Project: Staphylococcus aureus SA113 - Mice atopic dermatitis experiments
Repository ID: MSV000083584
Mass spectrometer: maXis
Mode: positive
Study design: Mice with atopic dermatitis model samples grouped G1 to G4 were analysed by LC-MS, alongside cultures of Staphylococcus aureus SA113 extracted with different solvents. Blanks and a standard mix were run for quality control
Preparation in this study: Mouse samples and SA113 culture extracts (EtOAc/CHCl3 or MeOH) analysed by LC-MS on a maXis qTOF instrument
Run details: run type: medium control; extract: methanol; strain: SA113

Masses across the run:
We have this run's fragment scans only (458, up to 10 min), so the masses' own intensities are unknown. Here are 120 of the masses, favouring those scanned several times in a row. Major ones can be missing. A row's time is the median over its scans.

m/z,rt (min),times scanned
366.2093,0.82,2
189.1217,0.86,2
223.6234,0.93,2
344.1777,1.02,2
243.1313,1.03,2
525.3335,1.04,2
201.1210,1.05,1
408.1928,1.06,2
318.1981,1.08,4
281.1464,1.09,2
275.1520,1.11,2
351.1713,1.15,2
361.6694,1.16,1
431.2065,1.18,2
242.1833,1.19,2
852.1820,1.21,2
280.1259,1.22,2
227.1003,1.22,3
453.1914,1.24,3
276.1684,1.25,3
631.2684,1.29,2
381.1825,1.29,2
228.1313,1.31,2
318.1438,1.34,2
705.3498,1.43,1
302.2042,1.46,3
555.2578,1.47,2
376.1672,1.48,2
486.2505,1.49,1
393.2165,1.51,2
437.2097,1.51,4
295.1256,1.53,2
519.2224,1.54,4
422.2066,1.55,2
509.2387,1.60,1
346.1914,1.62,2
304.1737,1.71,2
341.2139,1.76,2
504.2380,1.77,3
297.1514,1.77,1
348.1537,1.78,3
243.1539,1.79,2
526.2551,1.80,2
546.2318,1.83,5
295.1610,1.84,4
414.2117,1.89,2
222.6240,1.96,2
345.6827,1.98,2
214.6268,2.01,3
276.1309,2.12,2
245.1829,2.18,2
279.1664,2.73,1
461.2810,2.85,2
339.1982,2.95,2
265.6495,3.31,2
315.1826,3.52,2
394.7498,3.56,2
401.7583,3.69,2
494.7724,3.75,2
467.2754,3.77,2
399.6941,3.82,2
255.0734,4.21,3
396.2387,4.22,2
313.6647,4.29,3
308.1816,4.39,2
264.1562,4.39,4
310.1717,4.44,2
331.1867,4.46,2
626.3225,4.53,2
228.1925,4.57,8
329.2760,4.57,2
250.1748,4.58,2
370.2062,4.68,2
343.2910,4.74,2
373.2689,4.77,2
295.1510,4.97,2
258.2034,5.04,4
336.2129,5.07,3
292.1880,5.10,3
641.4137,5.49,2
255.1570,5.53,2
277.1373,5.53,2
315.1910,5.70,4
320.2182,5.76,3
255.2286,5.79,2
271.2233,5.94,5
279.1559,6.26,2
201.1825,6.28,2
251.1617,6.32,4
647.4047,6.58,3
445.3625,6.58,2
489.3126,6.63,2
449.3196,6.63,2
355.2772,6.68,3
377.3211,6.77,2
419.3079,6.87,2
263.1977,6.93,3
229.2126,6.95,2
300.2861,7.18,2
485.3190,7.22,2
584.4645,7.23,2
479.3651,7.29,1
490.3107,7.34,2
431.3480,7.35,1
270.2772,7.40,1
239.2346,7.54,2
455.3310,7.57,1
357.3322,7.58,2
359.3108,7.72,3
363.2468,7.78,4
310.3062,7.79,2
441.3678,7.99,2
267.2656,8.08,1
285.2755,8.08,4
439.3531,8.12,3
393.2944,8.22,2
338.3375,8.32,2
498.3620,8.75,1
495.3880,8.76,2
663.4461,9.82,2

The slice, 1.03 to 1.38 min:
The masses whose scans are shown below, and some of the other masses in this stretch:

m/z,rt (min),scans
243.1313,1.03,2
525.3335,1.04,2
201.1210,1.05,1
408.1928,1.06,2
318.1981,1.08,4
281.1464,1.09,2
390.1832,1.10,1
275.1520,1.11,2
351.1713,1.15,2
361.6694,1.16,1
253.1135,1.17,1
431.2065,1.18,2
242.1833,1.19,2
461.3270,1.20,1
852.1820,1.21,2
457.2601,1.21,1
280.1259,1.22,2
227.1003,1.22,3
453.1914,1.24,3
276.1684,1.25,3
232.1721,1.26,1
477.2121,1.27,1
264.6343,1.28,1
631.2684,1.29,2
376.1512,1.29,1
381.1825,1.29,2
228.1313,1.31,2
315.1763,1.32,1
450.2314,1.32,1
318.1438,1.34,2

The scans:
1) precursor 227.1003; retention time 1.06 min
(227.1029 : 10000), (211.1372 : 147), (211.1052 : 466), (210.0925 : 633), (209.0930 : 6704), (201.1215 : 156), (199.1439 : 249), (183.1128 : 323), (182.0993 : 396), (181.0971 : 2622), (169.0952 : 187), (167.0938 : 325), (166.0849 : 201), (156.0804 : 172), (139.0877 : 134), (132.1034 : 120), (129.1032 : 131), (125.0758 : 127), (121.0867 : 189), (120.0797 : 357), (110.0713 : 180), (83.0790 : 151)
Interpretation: Ion formula C10H15N2O4+; adduct and structure open. Confidence 1.00. Likely class: Carboxylic acids and derivatives. May be an in-source fragment.
Peaks: 227.1029 C10H15N2O4+ precursor; 209.0930 C10H13N2O3+ (H2O lost); 183.1128 C9H15N2O2+ (CO2 lost); 181.0971 C9H13N2O2+ (CH2O2 lost); 120.0797 C8H10N+

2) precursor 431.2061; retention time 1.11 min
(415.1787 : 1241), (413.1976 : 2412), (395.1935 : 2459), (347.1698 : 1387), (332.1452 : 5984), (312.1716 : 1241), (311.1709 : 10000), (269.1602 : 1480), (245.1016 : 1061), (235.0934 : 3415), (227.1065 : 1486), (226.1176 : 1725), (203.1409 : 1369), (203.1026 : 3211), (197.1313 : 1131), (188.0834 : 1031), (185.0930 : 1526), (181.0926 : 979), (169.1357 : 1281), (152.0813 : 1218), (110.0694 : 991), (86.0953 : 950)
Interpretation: C18H31N4O8+; most likely C18H30N4O8 as [M+H]+. No structure assigned. This scan alone may not settle the call. Confidence 0.79.
Peaks: 395.1935 C18H27N4O6+ (2 H2O lost); 332.1452 C13H22N3O7+ (C5H9NO lost); 245.1016 C11H17O6+; 235.0934 C8H15N2O6+; 227.1065 C15H15O2+; 226.1176 C10H16N3O3+; 203.1409 C9H19N2O3+; 203.1026 C8H15N2O4+; 197.1313 C15H17+; 188.0834 C10H10N3O+; 185.0930 C8H13N2O3+; 181.0926 C4H13N4O4+; 169.1357 C9H17N2O+; 152.0813 C7H10N3O+; 86.0953 C5H12N+
Ranked candidates for C18H30N4O8 [M+H]+: 7% CC(C)CC(NC(=O)C(Cc1c[nH]cn1)NCC1(O)OC(CO)C(O)C1O)C(=O)O (in silico); 4% CC(C)CC(NC(=O)C(Cc1cnc[nH]1)NC1OC(CO)C(O)C(O)C1O)C(=O)O; 89% not listed

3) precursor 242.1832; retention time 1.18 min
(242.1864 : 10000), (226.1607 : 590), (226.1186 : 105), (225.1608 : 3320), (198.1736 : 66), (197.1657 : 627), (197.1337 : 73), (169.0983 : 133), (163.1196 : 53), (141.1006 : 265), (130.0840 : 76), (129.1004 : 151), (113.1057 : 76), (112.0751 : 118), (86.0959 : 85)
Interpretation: C12H24N3O2+; most likely C12H23N3O2 as [M+H]+. No structure assigned. Confidence 0.73.
Peaks: 242.1864 C12H24N3O2+ precursor; 225.1608 C12H21N2O2+ (NH3 lost); 197.1657 C11H21N2O+ (CH3NO lost)
Ranked candidates for C12H23N3O2 [M+H]+: 40% 3-(4-aminobutyl)-6-(2-methylpropyl)piperazine-2,5-dione, CC(C)CC1NC(=O)C(CCCCN)NC1=O; 10% 3-(4-aminobutyl)-6-[(2S)-butan-2-yl]piperazine-2,5-dione, CCC(C)C1NC(=O)C(CCCCN)NC1=O (in silico); 50% not listed

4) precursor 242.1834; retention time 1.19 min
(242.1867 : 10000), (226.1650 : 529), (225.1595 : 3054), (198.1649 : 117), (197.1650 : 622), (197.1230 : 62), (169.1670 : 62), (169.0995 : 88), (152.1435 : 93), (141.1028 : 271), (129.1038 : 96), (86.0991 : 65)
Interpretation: C12H24N3O2+; most likely C12H23N3O2 as [M+H]+. No structure assigned. Confidence 0.73.
Peaks: 242.1867 C12H24N3O2+ precursor; 225.1595 C12H21N2O2+ (NH3 lost); 197.1650 C11H21N2O+ (CH3NO lost); 141.1028 C7H13N2O+
Ranked candidates for C12H23N3O2 [M+H]+: 40% 3-(4-aminobutyl)-6-(2-methylpropyl)piperazine-2,5-dione, CC(C)CC1NC(=O)C(CCCCN)NC1=O; 10% 3-(4-aminobutyl)-6-[(2S)-butan-2-yl]piperazine-2,5-dione, CCC(C)C1NC(=O)C(CCCCN)NC1=O (in silico); 50% not listed

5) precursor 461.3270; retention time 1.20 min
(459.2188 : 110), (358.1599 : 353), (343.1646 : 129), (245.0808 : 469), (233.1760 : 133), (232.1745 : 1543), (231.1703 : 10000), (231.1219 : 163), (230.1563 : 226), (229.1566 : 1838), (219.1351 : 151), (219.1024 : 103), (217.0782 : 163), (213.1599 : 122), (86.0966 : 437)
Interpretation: Ion formula C22H45N4O6+; adduct and structure open. Confidence 1.00.
Peaks: 231.1703 C11H23N2O3+; 229.1566 C11H21N2O3+; 86.0966 C5H12N+

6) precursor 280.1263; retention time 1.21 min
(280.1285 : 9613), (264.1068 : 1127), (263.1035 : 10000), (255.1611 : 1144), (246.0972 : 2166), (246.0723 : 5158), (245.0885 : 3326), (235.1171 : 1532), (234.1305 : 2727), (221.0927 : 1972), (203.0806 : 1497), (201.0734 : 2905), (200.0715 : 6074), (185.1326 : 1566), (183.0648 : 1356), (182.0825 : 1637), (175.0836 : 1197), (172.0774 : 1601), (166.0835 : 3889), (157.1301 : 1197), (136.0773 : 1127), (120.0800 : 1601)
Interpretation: C13H18N3O4+; most likely C13H17N3O4 as [M+H]+. No structure assigned. Confidence 0.91.
Peaks: 280.1285 C13H18N3O4+ precursor; 263.1035 C13H15N2O4+ (NH3 lost); 221.0927 C11H13N2O3+ (C2H5NO lost); 203.0806 C11H11N2O2+ (C2H7NO2 lost); 200.0715 C12H10NO2+; 183.0648 C9H11O4+ (C4H7N3 lost); 182.0825 C9H12NO3+ (C4H6N2O lost); 172.0774 C11H10NO+; 166.0835 C4H12N3O4+; 136.0773 C8H10NO+; 120.0800 C8H10N+
Ranked candidates for C13H17N3O4 [M+H]+: 45% asparaginyl-phenylalanine, NC(=O)CC(N)C(=O)NC(Cc1ccccc1)C(=O)O; 55% not listed

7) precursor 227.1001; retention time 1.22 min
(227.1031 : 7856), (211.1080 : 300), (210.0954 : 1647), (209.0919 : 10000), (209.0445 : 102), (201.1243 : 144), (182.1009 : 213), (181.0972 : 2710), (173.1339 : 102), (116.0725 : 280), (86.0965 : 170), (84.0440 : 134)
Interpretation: Tentative composition C10H15N2O4+. This scan alone may not settle the call. Confidence 0.67.
Peaks: 227.1031 C10H15N2O4+ precursor; 209.0919 C10H13N2O3+ (H2O lost); 181.0972 C9H13N2O2+ (CH2O2 lost)

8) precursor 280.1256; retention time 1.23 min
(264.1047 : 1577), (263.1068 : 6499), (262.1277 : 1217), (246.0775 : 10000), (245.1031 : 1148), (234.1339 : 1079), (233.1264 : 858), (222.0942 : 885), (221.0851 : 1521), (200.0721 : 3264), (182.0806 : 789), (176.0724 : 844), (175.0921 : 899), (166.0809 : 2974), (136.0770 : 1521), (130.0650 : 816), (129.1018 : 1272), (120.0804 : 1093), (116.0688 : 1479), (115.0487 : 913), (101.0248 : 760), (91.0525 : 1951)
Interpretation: Tentative composition C13H18N3O4+. This scan alone may not settle the call. Much of the strong signal is not assigned to this ion.

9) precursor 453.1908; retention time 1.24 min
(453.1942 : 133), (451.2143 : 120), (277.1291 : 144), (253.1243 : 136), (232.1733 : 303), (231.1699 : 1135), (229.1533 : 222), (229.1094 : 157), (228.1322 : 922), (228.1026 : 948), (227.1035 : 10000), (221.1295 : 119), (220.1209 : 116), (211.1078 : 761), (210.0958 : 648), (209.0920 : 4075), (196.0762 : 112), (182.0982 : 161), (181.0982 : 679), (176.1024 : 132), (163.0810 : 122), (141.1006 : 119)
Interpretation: Comes out with scan 2, and together they fit one molecule, C18H30N4O8, as [M+H]+ there and [M+Na]+ here. So this ion is probably C18H30N4NaO8+.
Peaks: 453.1942 C18H30N4NaO8+ precursor; 231.1699 C11H23N2O3+; 228.1322 C8H19N3NaO3+; 228.1026 C14H14NO2+

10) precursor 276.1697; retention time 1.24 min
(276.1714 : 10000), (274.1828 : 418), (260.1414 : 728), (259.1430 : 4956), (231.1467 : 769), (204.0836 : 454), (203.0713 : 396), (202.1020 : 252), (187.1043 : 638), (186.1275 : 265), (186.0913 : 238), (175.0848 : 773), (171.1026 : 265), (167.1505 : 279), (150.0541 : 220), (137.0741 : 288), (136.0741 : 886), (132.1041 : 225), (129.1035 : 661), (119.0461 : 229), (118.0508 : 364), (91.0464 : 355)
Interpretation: C15H22N3O2+; most likely C15H21N3O2 as [M+H]+. No structure assigned. This scan alone may not settle the call. Confidence 0.72.
Peaks: 276.1714 C15H22N3O2+ precursor; 260.1414 C14H18N3O2+ (CH4 lost); 259.1430 C15H19N2O2+ (NH3 lost); 186.1275 C13H16N+ (C2H6N2O2 lost); 186.0913 C12H12NO+ (C3H10N2O lost); 150.0541 C8H8NO2+; 129.1035 C6H13N2O+

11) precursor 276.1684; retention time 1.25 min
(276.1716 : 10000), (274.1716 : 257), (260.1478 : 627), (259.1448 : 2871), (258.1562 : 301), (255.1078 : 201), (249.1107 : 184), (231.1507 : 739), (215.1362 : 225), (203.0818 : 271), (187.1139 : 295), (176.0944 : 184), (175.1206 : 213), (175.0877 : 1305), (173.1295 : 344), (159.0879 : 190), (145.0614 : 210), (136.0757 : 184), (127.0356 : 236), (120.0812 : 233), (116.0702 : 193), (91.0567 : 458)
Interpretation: C15H22N3O2+; most likely C15H21N3O2 as [M+H]+. No structure assigned. Confidence 0.77.
Peaks: 276.1716 C15H22N3O2+ precursor; 259.1448 C15H19N2O2+ (NH3 lost); 231.1507 C14H19N2O+ (CH3NO lost); 203.0818 C11H11N2O2+ (C4H11N lost); 187.1139 C13H15O+ (C2H7N3O lost); 175.0877 C10H11N2O+; 173.1295 C8H17N2O2+; 136.0757 C8H10NO+; 120.0812 C8H10N+; 116.0702 C5H10NO2+

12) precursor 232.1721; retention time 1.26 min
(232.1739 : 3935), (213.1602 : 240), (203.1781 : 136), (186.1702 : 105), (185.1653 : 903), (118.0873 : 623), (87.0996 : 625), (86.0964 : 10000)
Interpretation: [M+H]+ of C11H22N2O3; a weak lead is H-Ile-Val-OH, CCC(C)C(N)C(=O)NC(C(=O)O)C(C)C or something close to it. The selected precursor is its M+1 isotope peak. Confidence 0.54.

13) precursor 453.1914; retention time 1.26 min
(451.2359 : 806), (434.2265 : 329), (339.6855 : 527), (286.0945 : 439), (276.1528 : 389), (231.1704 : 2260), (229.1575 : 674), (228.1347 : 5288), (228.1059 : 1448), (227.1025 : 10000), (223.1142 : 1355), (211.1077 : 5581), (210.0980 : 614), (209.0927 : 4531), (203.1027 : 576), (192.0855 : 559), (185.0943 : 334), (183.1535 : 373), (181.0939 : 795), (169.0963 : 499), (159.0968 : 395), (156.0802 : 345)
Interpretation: Appears at about the same time as scan 2, and the two masses fit one molecule, C18H30N4O8, as [M+H]+ there and [M+Na]+ here. Without that clue: Tentative composition C20H29N4O8+. This scan alone may not settle the call. Confidence 0.76.
Peaks: 286.0945 C12H16NO7+; 231.1704 C11H23N2O3+; 228.1347 C10H18N3O3+; 227.1025 C10H15N2O4+; 223.1142 C16H15O+; 211.1077 C10H15N2O3+; 209.0927 C10H13N2O3+; 203.1027 C8H15N2O4+; 181.0939 C4H13N4O4+; 169.0963 C8H13N2O2+

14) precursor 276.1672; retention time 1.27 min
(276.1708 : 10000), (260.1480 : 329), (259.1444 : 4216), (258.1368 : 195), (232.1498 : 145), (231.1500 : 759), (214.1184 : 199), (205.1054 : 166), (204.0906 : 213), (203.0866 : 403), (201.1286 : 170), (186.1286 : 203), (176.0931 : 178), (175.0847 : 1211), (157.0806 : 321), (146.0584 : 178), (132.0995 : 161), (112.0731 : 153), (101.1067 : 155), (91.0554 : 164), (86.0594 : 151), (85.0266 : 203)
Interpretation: C15H22N3O2+; most likely C15H21N3O2 as [M+H]+. No structure assigned. This scan alone may not settle the call. Confidence 0.72.
Peaks: 276.1708 C15H22N3O2+ precursor; 259.1444 C15H19N2O2+ (NH3 lost); 231.1500 C14H19N2O+ (CH3NO lost); 201.1286 C14H17O+ (CH5N3O lost); 186.1286 C13H16N+ (C2H6N2O2 lost)

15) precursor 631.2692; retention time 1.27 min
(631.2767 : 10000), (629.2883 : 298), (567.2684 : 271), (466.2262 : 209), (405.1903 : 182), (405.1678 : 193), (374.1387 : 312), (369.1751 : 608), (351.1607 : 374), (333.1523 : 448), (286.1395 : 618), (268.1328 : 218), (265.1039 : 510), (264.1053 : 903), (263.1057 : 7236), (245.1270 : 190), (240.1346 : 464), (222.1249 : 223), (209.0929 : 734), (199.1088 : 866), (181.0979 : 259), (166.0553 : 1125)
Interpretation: C26H43N6O10S+; most likely C26H42N6O10S as [M+H]+. No structure assigned. Confidence 0.89.
Peaks: 631.2767 C26H43N6O10S+ precursor; 264.1053 C14H18NO2S+; 240.1346 C11H18N3O3+; 209.0929 C10H13N2O3+; 199.1088 C9H15N2O3+; 166.0553 C5H12NO3S+
Ranked candidates for C26H42N6O10S [M+H]+: 23% CS(=O)CCC(NC(=O)C1CCCN1C(=O)C(CCC(=O)O)NC(=O)C(CCCCN)NC(=O)C1CCC(=O)N1)C(=O)O (in silico); 77% not listed

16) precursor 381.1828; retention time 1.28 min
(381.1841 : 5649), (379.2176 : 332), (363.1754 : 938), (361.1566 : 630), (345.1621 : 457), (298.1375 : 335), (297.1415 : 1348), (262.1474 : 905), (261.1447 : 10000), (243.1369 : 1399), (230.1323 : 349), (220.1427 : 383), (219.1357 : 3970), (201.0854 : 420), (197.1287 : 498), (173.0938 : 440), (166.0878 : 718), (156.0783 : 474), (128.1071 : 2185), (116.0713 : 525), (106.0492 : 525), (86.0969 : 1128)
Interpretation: Neutral losses: C6H10O5 to 219.1357. Low-mass fragments fit 116.0713 C5H10NO2+, 106.0492 C3H8NO3+, 86.0969 C5H12N+. Tentative formulas, best first: C19H29N2O4S+ 0.29.

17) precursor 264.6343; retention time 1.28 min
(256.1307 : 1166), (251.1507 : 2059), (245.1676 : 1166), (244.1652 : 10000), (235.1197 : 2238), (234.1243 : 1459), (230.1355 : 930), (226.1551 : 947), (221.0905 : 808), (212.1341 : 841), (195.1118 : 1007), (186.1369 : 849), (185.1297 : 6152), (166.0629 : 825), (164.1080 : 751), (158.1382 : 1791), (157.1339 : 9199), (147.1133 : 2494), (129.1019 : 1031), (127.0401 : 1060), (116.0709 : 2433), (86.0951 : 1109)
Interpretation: Unknown.

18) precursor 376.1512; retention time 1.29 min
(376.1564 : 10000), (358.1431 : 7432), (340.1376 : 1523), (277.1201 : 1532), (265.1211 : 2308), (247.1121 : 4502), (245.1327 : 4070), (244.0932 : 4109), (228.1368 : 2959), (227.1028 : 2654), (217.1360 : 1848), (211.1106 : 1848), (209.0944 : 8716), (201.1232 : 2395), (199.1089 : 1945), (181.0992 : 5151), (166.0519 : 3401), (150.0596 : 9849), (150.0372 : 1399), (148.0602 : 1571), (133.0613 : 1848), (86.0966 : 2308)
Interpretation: Neutral losses: H2O to 358.1431, C5H7NO3 to 247.1121. Low-mass fragments fit 86.0966 C5H12N+. Commonly read as 86.0966 (leucine or isoleucine immonium), though other structures fit. Tentative formulas, best first: C15H26N3O6S+ 0.43.

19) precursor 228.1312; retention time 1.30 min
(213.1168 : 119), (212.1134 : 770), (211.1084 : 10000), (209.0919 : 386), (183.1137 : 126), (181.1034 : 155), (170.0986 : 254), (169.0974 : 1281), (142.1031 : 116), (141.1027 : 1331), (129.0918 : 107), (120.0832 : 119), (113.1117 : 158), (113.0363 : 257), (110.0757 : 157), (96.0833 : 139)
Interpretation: C10H18N3O3+; most likely C10H17N3O3 as [M+H]+. No structure assigned. Confidence 0.86.
Peaks: 211.1084 C10H15N2O3+ (NH3 lost); 169.0974 C8H13N2O2+ (C2H5NO lost); 141.1027 C7H13N2O+ (C3H5NO2 lost)
Ranked candidates for C10H17N3O3 [M+H]+: 34% Cordycedipeptide A, CCC(C)C1NC(=O)C(CC(N)=O)NC1=O; 12% CC(C)CC1NC(=O)C(CC(N)=O)NC1=O; 54% not listed

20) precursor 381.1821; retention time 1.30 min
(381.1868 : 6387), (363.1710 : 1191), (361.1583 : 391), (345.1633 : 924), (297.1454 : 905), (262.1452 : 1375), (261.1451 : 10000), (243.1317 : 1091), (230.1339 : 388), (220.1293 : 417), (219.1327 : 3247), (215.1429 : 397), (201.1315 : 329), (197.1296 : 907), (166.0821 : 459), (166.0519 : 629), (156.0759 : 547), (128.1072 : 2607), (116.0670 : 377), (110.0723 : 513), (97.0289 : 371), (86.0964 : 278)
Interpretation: Tentative composition C15H29N2O9+. This spectrum alone may not be enough to confirm it. Confidence 0.54.
Peaks: 381.1868 C15H29N2O9+ precursor; 345.1633 C15H25N2O7+ (2 H2O lost); 297.1454 C14H21N2O5+; 261.1451 C11H21N2O5+; 219.1327 C9H19N2O4+; 197.1296 C10H17N2O2+; 166.0519 C8H8NO3+; 128.1072 C7H14NO+

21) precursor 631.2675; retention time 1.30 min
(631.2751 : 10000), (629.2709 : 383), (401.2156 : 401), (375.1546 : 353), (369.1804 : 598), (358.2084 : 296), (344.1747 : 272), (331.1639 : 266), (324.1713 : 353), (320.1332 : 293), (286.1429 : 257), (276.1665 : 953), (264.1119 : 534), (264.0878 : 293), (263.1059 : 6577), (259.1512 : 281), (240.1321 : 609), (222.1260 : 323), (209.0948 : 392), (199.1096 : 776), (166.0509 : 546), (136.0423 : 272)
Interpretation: C26H43N6O10S+; most likely C26H42N6O10S as [M+H]+. No structure assigned. This scan alone may not settle the call. Confidence 0.86.
Peaks: 276.1665 C10H22N5O4+; 240.1321 C6H18N5O5+; 199.1096 C9H15N2O3+; 166.0509 C8H8NO3+; 136.0423 C4H10NO2S+
Ranked candidates for C26H42N6O10S [M+H]+: 19% CS(=O)CCC(NC(=O)C1CCCN1C(=O)C(CCC(=O)O)NC(=O)C(CCCCN)NC(=O)C1CCC(=O)N1)C(=O)O (in silico); 81% not listed

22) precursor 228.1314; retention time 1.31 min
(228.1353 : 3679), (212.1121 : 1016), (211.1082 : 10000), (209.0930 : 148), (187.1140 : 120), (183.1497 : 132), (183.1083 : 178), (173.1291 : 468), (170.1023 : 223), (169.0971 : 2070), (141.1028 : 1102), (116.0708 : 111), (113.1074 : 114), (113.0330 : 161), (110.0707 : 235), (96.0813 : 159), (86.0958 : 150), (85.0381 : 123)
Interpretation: C10H18N3O3+; most likely C10H17N3O3 as [M+H]+. No structure assigned. Confidence 0.87.
Peaks: 228.1353 C10H18N3O3+ precursor; 211.1082 C10H15N2O3+ (NH3 lost); 173.1291 C8H17N2O2+ (C2HNO lost); 169.0971 C8H13N2O2+ (C2H5NO lost); 141.1028 C7H13N2O+ (C3H5NO2 lost)
Ranked candidates for C10H17N3O3 [M+H]+: 34% Cordycedipeptide A, CCC(C)C1NC(=O)C(CC(N)=O)NC1=O; 12% CC(C)CC1NC(=O)C(CC(N)=O)NC1=O; 54% not listed

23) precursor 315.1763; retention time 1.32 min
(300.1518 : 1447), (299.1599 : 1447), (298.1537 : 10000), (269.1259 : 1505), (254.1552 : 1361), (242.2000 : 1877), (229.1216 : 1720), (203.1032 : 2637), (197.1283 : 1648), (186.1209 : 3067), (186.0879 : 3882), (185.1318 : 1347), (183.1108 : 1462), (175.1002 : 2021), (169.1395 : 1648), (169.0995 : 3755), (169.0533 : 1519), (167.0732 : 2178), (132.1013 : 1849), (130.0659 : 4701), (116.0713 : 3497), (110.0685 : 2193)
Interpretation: Neutral losses: NH3 to 298.1537. Low-mass fragments fit 116.0713 C5H10NO2+. Tentative formulas, best first: C15H24N4NaO2+ 0.26.

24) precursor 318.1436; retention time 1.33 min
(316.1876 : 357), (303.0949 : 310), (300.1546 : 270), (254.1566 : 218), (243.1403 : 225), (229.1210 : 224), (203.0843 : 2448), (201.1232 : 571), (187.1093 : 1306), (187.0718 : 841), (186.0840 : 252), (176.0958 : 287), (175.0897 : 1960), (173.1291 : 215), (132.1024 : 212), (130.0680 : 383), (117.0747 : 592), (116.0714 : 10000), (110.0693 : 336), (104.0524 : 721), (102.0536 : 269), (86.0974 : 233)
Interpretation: [M+H]+ of C13H23N3O4S; a weak lead is Met-Ala-Pro, CSCCC(N)C(=O)NC(C)C(=O)N1CCCC1C(=O)O or something close to it. Confidence 0.61.
Peaks: 203.0843 C8H15N2O2S+; 201.1232 C9H17N2O3+; 187.1093 C8H15N2O3+; 187.0718 C7H11N2O4+; 175.0897 C7H15N2OS+; 116.0714 C5H10NO2+; 104.0524 C4H10NS+

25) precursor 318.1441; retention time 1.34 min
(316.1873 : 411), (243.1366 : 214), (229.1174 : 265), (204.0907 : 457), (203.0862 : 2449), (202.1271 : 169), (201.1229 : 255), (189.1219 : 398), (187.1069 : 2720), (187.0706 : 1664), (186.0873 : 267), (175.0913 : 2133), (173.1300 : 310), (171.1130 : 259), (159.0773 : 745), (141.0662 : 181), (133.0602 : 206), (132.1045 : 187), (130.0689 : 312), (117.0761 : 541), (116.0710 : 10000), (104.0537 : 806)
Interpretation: [M+H]+ of C13H23N3O4S; a weak lead is Met-Ala-Pro, CSCCC(N)C(=O)NC(C)C(=O)N1CCCC1C(=O)O or something close to it. Confidence 0.60.
Peaks: 203.0862 C8H15N2O2S+; 187.1069 C8H15N2O3+; 187.0706 C7H11N2O4+; 175.0913 C7H15N2OS+; 159.0773 C6H11N2O3+; 116.0710 C5H10NO2+; 104.0537 C4H10NS+

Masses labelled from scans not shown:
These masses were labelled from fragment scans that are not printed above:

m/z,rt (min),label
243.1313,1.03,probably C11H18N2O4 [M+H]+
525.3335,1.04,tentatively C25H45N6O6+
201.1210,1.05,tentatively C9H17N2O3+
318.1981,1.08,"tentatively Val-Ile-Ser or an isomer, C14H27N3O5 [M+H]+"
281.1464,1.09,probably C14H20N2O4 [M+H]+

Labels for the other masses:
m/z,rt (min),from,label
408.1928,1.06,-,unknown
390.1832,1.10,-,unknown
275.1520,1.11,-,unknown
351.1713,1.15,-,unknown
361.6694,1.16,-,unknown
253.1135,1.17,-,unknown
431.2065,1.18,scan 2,probably C18H30N4O8 [M+H]+
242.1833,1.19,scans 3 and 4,probably C12H23N3O2 [M+H]+
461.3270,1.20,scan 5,C22H45N4O6+
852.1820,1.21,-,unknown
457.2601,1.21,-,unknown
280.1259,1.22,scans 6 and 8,probably C13H17N3O4 [M+H]+
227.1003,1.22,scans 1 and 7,C10H15N2O4+
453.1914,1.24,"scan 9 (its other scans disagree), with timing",probably [M+Na]+ of the molecule that gives 431.2065 (C18H30N4O8)
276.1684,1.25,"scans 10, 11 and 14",probably C15H21N3O2 [M+H]+
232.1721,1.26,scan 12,perhaps an isotope peak of C11H23N2O3+
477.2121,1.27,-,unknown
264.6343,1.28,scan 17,unknown
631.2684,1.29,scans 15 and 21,probably C26H42N6O10S [M+H]+
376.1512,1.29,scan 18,unknown
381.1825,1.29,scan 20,tentatively C15H29N2O9+
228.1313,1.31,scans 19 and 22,probably C10H17N3O3 [M+H]+
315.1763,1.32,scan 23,unknown
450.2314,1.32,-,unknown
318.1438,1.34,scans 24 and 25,"tentatively Met-Ala-Pro or an isomer, C13H23N3O4S [M+H]+"

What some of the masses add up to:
- At 1.18 min, 2 masses probably come from one molecule, C18H30N4O8: 431.2065 [M+H]+ and 453.1914 [M+Na]+.